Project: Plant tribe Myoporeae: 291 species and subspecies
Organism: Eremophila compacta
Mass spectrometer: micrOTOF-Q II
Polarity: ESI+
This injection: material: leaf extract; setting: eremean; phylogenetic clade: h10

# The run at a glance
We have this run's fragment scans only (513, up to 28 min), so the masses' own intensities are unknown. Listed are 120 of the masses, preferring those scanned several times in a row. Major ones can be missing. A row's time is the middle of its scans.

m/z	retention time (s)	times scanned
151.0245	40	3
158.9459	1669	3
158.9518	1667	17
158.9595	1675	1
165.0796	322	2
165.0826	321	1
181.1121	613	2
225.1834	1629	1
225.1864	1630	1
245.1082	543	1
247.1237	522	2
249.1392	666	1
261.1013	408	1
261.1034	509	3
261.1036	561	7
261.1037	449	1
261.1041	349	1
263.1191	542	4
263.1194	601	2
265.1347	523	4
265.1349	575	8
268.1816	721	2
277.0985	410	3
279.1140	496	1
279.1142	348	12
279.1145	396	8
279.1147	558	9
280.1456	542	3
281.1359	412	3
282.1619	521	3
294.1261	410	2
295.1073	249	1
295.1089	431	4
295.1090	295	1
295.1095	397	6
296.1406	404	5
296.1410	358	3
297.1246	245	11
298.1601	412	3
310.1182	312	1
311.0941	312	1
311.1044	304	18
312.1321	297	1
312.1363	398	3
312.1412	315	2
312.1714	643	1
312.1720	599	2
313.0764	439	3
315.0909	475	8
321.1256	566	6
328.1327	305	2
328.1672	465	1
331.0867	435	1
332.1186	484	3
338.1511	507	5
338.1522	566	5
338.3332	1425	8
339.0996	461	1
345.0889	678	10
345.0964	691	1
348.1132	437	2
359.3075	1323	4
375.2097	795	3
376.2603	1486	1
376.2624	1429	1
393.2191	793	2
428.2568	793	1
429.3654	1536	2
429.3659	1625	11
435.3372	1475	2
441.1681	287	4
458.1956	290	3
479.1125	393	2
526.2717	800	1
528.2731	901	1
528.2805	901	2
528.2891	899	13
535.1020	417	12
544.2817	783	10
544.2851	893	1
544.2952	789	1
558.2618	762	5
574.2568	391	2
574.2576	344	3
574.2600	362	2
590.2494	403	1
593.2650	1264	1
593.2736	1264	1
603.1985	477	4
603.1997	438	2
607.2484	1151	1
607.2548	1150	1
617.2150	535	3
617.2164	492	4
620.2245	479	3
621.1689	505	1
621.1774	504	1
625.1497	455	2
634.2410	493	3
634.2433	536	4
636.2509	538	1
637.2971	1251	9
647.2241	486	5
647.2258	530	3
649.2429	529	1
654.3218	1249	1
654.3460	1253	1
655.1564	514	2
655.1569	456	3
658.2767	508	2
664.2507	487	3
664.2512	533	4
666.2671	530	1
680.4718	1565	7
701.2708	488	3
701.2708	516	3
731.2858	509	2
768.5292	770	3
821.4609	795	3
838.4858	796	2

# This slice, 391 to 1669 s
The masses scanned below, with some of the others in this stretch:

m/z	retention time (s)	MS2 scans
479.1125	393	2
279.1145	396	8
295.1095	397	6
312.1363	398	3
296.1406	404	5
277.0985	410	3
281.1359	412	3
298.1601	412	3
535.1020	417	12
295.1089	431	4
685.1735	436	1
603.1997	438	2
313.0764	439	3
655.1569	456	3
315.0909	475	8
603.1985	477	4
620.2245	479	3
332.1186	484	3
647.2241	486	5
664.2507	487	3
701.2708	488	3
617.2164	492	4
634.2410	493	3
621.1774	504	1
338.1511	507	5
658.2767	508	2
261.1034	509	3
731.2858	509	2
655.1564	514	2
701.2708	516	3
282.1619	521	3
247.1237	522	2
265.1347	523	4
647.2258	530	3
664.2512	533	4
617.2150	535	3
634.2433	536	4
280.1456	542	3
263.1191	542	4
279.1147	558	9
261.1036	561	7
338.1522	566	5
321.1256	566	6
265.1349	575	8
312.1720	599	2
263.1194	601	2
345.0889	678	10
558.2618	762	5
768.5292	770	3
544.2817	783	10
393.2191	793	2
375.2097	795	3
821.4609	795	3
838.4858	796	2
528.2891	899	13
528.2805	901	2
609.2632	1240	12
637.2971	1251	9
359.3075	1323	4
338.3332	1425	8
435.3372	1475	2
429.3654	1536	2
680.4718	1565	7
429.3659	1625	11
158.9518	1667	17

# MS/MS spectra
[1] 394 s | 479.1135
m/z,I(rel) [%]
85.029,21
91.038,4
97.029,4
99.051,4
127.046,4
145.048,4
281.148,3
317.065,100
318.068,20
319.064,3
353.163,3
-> Tentative composition C22H23O12+. A better scan would help confirm this. Confidence 0.71.
Assigned peaks: 85.029 = C4H5O2+ | 91.038 = C3H7O3+ | 97.029 = C5H5O2+ | 145.048 = C6H9O4+ | 317.065 = C16H13O7+

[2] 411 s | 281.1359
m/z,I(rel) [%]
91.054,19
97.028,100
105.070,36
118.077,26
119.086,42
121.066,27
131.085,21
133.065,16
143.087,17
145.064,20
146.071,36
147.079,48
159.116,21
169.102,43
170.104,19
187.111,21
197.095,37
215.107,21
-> Tentative composition C15H21O5+. Confidence 0.83.
Assigned peaks: 91.054 = C7H7+ | 97.028 = C5H5O2+ | 105.070 = C8H9+ | 119.086 = C9H11+ | 121.066 = C8H9O+ | 131.085 = C10H11+ | 133.065 = C9H9O+ | 143.087 = C11H11+ | 145.064 = C10H9O+ | 147.079 = C10H11O+ | 159.116 = C12H15+ | 169.102 = C13H13+ | 187.111 = C13H15O+ (C2H6O4 lost) | 197.095 = C14H13O+ | 215.107 = C14H15O2+

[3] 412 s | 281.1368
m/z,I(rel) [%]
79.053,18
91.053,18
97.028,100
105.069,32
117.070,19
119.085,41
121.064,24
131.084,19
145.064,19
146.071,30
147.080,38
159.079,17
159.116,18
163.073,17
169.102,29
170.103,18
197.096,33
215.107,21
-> Tentative composition C15H21O5+. Confidence 0.83.
Assigned peaks: 79.053 = C6H7+ | 91.053 = C7H7+ | 97.028 = C5H5O2+ | 105.069 = C8H9+ | 117.070 = C9H9+ | 119.085 = C9H11+ | 121.064 = C8H9O+ | 131.084 = C10H11+ | 145.064 = C10H9O+ | 147.080 = C10H11O+ | 159.079 = C11H11O+ | 159.116 = C12H15+ | 169.102 = C13H13+ | 197.096 = C14H13O+ | 215.107 = C14H15O2+

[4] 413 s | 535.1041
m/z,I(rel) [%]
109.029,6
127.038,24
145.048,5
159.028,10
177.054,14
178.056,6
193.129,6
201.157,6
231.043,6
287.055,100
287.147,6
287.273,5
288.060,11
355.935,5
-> Tentatively UNII-Y21Y84KXUM, O=C(O)CC(=O)OCC1OC(Oc2c(-c3ccc(O)cc3)oc3cc(O)cc(O)c3c2=O)C(O)C(O)C1O or a related isomer (C24H22O14, [M+H]+). A better scan would help confirm this. Confidence 0.62.
Assigned peaks: 109.029 = C6H5O2+ | 127.038 = C6H7O3+ | 145.048 = C6H9O4+ | 159.028 = C6H7O5+ | 177.054 = C10H9O3+ | 287.055 = C15H11O6+

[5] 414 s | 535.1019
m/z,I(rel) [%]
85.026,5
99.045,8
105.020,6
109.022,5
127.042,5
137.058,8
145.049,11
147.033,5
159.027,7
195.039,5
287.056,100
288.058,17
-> Tentatively UNII-Y21Y84KXUM, O=C(O)CC(=O)OCC1OC(Oc2c(-c3ccc(O)cc3)oc3cc(O)cc(O)c3c2=O)C(O)C(O)C1O or a related isomer (C24H22O14, [M+H]+). A better scan would help confirm this. Confidence 0.55.
Assigned peaks: 99.045 = C5H7O2+ | 105.020 = C3H5O4+ | 137.058 = C8H9O2+ | 145.049 = C6H9O4+ | 159.027 = C6H7O5+ | 287.056 = C15H11O6+

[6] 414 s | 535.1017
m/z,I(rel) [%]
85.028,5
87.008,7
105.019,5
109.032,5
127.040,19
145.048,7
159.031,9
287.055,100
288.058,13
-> Tentative composition C24H23O14+. A better scan would help confirm this. Confidence 0.68.
Ranked candidates for C24H22O14 [M+H]+: UNII-Y21Y84KXUM, O=C(O)CC(=O)OCC1OC(Oc2c(-c3ccc(O)cc3)oc3cc(O)cc(O)c3c2=O)C(O)C(O)C1O: 47% | something else: 53%
Assigned peaks: 85.028 = C4H5O2+ | 87.008 = C3H3O3+ | 105.019 = C3H5O4+ | 127.040 = C6H7O3+ | 145.048 = C6H9O4+ | 287.055 = C15H11O6+

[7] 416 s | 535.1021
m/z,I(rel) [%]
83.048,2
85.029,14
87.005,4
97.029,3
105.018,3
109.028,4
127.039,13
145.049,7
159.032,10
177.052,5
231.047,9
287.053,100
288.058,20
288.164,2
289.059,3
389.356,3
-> Tentative composition C24H23O14+. A better scan would help confirm this. Confidence 0.63.
Ranked candidates for C24H22O14 [M+H]+: UNII-Y21Y84KXUM, O=C(O)CC(=O)OCC1OC(Oc2c(-c3ccc(O)cc3)oc3cc(O)cc(O)c3c2=O)C(O)C(O)C1O: 40% | something else: 60%
Assigned peaks: 85.029 = C4H5O2+ | 127.039 = C6H7O3+ | 145.049 = C6H9O4+ | 231.047 = C9H11O7+ | 287.053 = C15H11O6+

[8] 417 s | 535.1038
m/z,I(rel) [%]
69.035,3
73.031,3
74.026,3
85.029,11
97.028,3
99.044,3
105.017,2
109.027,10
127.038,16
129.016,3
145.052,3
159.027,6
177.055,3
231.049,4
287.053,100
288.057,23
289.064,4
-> Tentatively UNII-Y21Y84KXUM, O=C(O)CC(=O)OCC1OC(Oc2c(-c3ccc(O)cc3)oc3cc(O)cc(O)c3c2=O)C(O)C(O)C1O or a related isomer (C24H22O14, [M+H]+). A better scan would help confirm this. Confidence 0.51.
Assigned peaks: 85.029 = C4H5O2+ | 109.027 = C6H5O2+ | 127.038 = C6H7O3+ | 159.027 = C6H7O5+ | 231.049 = C9H11O7+ | 287.053 = C15H11O6+

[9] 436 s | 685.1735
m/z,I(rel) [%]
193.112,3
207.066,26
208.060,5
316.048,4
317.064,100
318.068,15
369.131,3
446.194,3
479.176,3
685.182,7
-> Likely formula C33H32O16 ([M+H]+, ion C33H33O16+). A better scan would help confirm this. Confidence 0.70.
Assigned peaks: 207.066 = C11H11O4+ | 317.064 = C16H13O7+ | 685.182 = C33H33O16+ (precursor)

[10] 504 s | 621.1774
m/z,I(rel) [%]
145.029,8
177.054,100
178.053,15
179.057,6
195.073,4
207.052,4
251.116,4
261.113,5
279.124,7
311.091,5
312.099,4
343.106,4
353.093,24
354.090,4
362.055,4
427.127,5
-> Tentative composition C29H33O15+. Confidence 0.73.
Assigned peaks: 145.029 = C9H5O2+ | 177.054 = C10H9O3+ | 207.052 = C7H11O7+ | 261.113 = C15H17O4+ | 279.124 = C15H19O5+ | 311.091 = C18H15O5+ | 353.093 = C9H21O14+ | 427.127 = C19H23O11+

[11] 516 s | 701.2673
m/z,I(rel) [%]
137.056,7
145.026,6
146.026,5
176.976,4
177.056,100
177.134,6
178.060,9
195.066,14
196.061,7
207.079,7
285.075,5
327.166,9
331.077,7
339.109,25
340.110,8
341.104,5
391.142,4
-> Tentative composition C32H45O17+. Confidence 0.60.
Assigned peaks: 177.056 = C10H9O3+ | 195.066 = C10H11O4+ | 207.079 = C15H11O+ | 285.075 = C16H13O5+ | 327.166 = C13H27O9+ | 339.109 = C16H19O8+

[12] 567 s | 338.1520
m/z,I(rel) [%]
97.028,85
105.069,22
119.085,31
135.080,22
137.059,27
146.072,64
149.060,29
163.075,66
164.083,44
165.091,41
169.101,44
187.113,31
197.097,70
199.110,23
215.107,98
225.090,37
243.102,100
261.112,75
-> Probably not a sample metabolite as such: calcium adduct ion, CaC18H27O2Na+. Confidence 0.52.

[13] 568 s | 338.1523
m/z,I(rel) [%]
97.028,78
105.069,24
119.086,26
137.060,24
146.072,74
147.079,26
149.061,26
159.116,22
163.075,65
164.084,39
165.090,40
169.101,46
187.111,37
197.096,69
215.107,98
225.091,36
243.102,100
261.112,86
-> Probably not a sample metabolite as such: calcium adduct ion, CaC18H27O2Na+. Confidence 0.52.

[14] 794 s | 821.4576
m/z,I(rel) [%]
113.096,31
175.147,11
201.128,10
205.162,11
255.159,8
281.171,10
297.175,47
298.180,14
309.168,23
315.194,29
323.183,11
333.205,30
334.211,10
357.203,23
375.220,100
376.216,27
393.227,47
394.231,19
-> Tentative composition C44H69O14+. A better scan would help confirm this. Confidence 0.82.
Assigned peaks: 113.096 = C7H13O+ | 175.147 = C13H19+ | 201.128 = C14H17O+ | 255.159 = C14H23O4+ | 309.168 = C17H25O5+ | 315.194 = C20H27O3+ | 333.205 = C20H29O4+ | 357.203 = C22H29O4+ | 375.220 = C22H31O5+ | 393.227 = C22H33O6+

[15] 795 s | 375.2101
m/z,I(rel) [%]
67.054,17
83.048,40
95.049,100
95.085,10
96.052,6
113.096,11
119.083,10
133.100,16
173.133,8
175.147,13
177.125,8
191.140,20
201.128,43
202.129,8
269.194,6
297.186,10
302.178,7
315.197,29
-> Tentative composition C29H27+. Possibly formed in the source. Much of the strong signal is not assigned to this ion.

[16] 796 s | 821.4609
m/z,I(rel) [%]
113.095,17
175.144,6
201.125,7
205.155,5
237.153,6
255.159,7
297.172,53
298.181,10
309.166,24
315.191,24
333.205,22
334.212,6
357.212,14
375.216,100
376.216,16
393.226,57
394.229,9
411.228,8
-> Tentative composition C44H69O14+. Confidence 0.84.
Assigned peaks: 113.095 = C7H13O+ | 201.125 = C14H17O+ | 255.159 = C14H23O4+ | 297.172 = C16H25O5+ | 333.205 = C20H29O4+ | 357.212 = C15H33O9+ | 375.216 = C22H31O5+ | 393.226 = C22H33O6+ | 411.228 = C29H31O2+

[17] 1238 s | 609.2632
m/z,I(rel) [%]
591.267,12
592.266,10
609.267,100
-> Tentative composition C32H42NaO10+. A better scan would help confirm this.

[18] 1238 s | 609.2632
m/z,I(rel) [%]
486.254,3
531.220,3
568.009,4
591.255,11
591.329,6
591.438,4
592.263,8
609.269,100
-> Tentative composition C32H42NaO10+. A better scan would help confirm this. Confidence 0.75.
Assigned peaks: 531.220 = C26H36NaO10+ (C6H6 lost) | 591.255 = C32H40NaO9+ (H2O lost) | 609.269 = C32H42NaO10+ (precursor)

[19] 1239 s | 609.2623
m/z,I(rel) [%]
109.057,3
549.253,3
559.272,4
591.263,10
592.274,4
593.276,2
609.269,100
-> Tentative composition C32H42NaO10+. A better scan would help confirm this. Confidence 0.77.
Assigned peaks: 549.253 = C32H37O8+ | 591.263 = C32H40NaO9+ (H2O lost) | 609.269 = C32H42NaO10+ (precursor)

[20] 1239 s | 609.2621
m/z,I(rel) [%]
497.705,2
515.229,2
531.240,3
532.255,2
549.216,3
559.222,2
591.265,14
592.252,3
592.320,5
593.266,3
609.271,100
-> Tentative composition C32H42NaO10+. A better scan would help confirm this.

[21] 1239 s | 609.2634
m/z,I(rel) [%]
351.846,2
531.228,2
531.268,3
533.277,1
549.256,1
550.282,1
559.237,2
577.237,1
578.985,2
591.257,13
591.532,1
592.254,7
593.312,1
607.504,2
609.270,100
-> Tentative composition C32H42NaO10+. A better scan would help confirm this. Confidence 0.75.
Assigned peaks: 531.228 = C28H35O10+ (C4H7Na lost) | 531.268 = C31H40NaO6+ (CH2O4 lost) | 577.237 = C31H38NaO9+ (CH4O lost) | 591.257 = C32H40NaO9+ (H2O lost) | 609.270 = C32H42NaO10+ (precursor)

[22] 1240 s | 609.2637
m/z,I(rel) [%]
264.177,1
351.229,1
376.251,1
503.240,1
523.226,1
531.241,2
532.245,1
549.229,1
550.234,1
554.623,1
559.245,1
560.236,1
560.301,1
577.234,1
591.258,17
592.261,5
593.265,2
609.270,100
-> Tentative composition C32H42NaO10+. A better scan would help confirm this. Confidence 0.72.
Assigned peaks: 559.245 = C28H40NaO10+ (C4H2 lost) | 577.234 = C31H38NaO9+ (CH4O lost) | 591.258 = C32H40NaO9+ (H2O lost) | 609.270 = C32H42NaO10+ (precursor)

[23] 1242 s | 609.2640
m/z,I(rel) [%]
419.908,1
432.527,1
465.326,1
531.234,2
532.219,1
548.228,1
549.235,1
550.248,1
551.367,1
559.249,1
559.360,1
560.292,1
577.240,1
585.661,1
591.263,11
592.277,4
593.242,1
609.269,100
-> Tentative composition C32H42NaO10+. A better scan would help confirm this.

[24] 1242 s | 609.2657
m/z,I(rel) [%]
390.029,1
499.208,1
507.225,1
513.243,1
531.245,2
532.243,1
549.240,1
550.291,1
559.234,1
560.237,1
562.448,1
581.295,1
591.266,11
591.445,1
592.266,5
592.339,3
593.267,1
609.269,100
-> Tentative composition C32H42NaO10+. A better scan would help confirm this.

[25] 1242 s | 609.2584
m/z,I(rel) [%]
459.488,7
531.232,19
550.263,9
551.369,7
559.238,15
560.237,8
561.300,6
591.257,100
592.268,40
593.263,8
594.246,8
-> Tentative composition C32H42NaO10+. A better scan would help confirm this. Confidence 0.53.
Assigned peaks: 591.257 = C32H40NaO9+ (H2O lost)

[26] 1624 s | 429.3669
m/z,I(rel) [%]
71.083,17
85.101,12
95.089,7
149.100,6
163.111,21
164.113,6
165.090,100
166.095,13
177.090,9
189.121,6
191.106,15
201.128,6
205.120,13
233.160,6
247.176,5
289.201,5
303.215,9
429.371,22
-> Tentative composition C29H49O2+. A better scan would help confirm this. Confidence 0.87.
Ranked candidates for C29H48O2 [M+H]+: Cc1c(C)c2c(c(C)c1O)C=CC(C)(CCCC(C)CCCC(C)CCCC(C)C)O2: 22% | C=C(C)C(CCC(C)CCCC(C)C)CCC1(C)CCc2c(C)c(O)c(C)c(C)c2O1: 3% | something else: 75%
Assigned peaks: 85.101 = C6H13+ | 163.111 = C11H15O+ | 165.090 = C10H13O2+ | 177.090 = C11H13O2+ | 191.106 = C12H15O2+ | 201.128 = C14H17O+ | 205.120 = C13H17O2+ | 429.371 = C29H49O2+ (precursor)

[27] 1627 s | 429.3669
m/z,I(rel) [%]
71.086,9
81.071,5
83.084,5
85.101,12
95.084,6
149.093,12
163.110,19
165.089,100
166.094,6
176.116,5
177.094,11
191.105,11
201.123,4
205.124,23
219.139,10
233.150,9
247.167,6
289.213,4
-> Tentative composition C29H49O2+. A better scan would help confirm this. Confidence 0.89.
Ranked candidates for C29H48O2 [M+H]+: Cc1c(C)c2c(c(C)c1O)C=CC(C)(CCCC(C)CCCC(C)CCCC(C)C)O2: 22% | C=C(C)C(CCC(C)CCCC(C)C)CCC1(C)CCc2c(C)c(O)c(C)c(C)c2O1: 3% | something else: 75%
Assigned peaks: 71.086 = C5H11+ | 81.071 = C6H9+ | 83.084 = C6H11+ | 85.101 = C6H13+ | 95.084 = C7H11+ | 163.110 = C11H15O+ | 165.089 = C10H13O2+ | 191.105 = C12H15O2+ | 205.124 = C13H17O2+ | 219.139 = C14H19O2+ | 247.167 = C16H23O2+ | 289.213 = C19H29O2+

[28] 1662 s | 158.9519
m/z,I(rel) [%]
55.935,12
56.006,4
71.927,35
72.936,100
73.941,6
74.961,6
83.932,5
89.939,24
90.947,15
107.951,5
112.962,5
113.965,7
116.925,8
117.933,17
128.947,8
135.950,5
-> Likely inorganic or metal-containing ion. Confidence 0.80.

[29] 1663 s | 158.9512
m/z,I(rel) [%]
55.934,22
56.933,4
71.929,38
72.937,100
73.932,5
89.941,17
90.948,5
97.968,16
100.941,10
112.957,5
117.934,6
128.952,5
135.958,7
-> Likely inorganic or metal-containing ion. Confidence 0.80.

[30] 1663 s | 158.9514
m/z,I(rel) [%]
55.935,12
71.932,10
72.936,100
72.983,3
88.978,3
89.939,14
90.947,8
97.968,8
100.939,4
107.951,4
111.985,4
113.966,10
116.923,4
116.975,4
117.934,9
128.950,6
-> Likely inorganic or metal-containing ion. Confidence 0.80.

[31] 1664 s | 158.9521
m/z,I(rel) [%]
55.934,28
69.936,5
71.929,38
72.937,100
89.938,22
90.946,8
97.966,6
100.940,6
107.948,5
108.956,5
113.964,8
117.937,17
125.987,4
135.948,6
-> Likely inorganic or metal-containing ion. Confidence 0.80.

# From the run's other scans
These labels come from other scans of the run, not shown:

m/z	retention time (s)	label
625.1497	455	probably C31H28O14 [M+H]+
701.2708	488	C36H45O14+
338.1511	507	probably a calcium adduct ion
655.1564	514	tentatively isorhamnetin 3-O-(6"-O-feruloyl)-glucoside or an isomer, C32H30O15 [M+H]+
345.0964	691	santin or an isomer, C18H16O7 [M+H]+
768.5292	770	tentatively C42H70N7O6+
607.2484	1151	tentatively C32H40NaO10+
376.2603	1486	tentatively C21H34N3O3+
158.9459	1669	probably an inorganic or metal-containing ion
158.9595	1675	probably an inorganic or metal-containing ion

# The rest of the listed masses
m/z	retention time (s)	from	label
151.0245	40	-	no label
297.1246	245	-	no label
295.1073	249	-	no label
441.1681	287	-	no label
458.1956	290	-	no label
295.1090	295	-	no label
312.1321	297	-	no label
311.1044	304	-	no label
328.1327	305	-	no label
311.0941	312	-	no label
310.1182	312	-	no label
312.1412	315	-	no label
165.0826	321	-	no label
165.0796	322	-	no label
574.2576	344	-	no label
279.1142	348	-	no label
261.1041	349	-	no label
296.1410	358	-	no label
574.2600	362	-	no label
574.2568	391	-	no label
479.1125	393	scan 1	tentatively C22H23O12+
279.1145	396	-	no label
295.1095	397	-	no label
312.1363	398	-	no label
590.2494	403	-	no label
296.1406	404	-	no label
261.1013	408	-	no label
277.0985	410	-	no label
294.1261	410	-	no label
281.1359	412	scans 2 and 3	tentatively C15H21O5+
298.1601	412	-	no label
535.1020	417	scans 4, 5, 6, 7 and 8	tentatively UNII-Y21Y84KXUM or an isomer, C24H22O14 [M+H]+
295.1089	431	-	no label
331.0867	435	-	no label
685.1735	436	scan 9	probably C33H32O16 [M+H]+
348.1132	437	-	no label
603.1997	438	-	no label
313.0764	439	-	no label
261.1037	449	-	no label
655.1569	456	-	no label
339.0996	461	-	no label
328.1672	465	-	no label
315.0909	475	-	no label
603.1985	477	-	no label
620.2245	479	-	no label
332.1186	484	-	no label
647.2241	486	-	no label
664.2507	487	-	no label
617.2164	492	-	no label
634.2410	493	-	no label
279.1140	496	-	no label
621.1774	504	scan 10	tentatively C29H33O15+
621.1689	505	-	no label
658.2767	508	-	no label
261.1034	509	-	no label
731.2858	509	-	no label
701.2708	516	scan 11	tentatively C32H45O17+
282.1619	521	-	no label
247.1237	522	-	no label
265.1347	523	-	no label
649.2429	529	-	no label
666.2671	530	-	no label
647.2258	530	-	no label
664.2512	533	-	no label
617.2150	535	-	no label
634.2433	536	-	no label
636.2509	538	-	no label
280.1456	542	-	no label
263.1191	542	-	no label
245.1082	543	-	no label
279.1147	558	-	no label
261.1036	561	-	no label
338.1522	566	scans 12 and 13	probably a calcium adduct ion
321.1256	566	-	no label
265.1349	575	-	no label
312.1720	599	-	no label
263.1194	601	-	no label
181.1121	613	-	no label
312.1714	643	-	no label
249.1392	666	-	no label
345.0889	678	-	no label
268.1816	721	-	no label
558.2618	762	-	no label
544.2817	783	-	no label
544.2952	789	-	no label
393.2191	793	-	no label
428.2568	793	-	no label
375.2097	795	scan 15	tentatively C29H27+ (the spectrum may be mixed)
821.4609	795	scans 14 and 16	tentatively C44H69O14+
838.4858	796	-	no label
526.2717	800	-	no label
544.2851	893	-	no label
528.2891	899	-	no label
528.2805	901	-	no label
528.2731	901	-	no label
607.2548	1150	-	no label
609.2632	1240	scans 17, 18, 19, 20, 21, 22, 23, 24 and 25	tentatively C32H42NaO10+
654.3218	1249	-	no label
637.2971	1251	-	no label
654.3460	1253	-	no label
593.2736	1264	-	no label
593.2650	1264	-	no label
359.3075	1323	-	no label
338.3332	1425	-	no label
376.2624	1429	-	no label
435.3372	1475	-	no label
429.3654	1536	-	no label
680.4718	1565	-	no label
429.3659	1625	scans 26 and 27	tentatively C29H49O2+
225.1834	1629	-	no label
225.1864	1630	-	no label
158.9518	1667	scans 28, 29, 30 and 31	probably an inorganic or metal-containing ion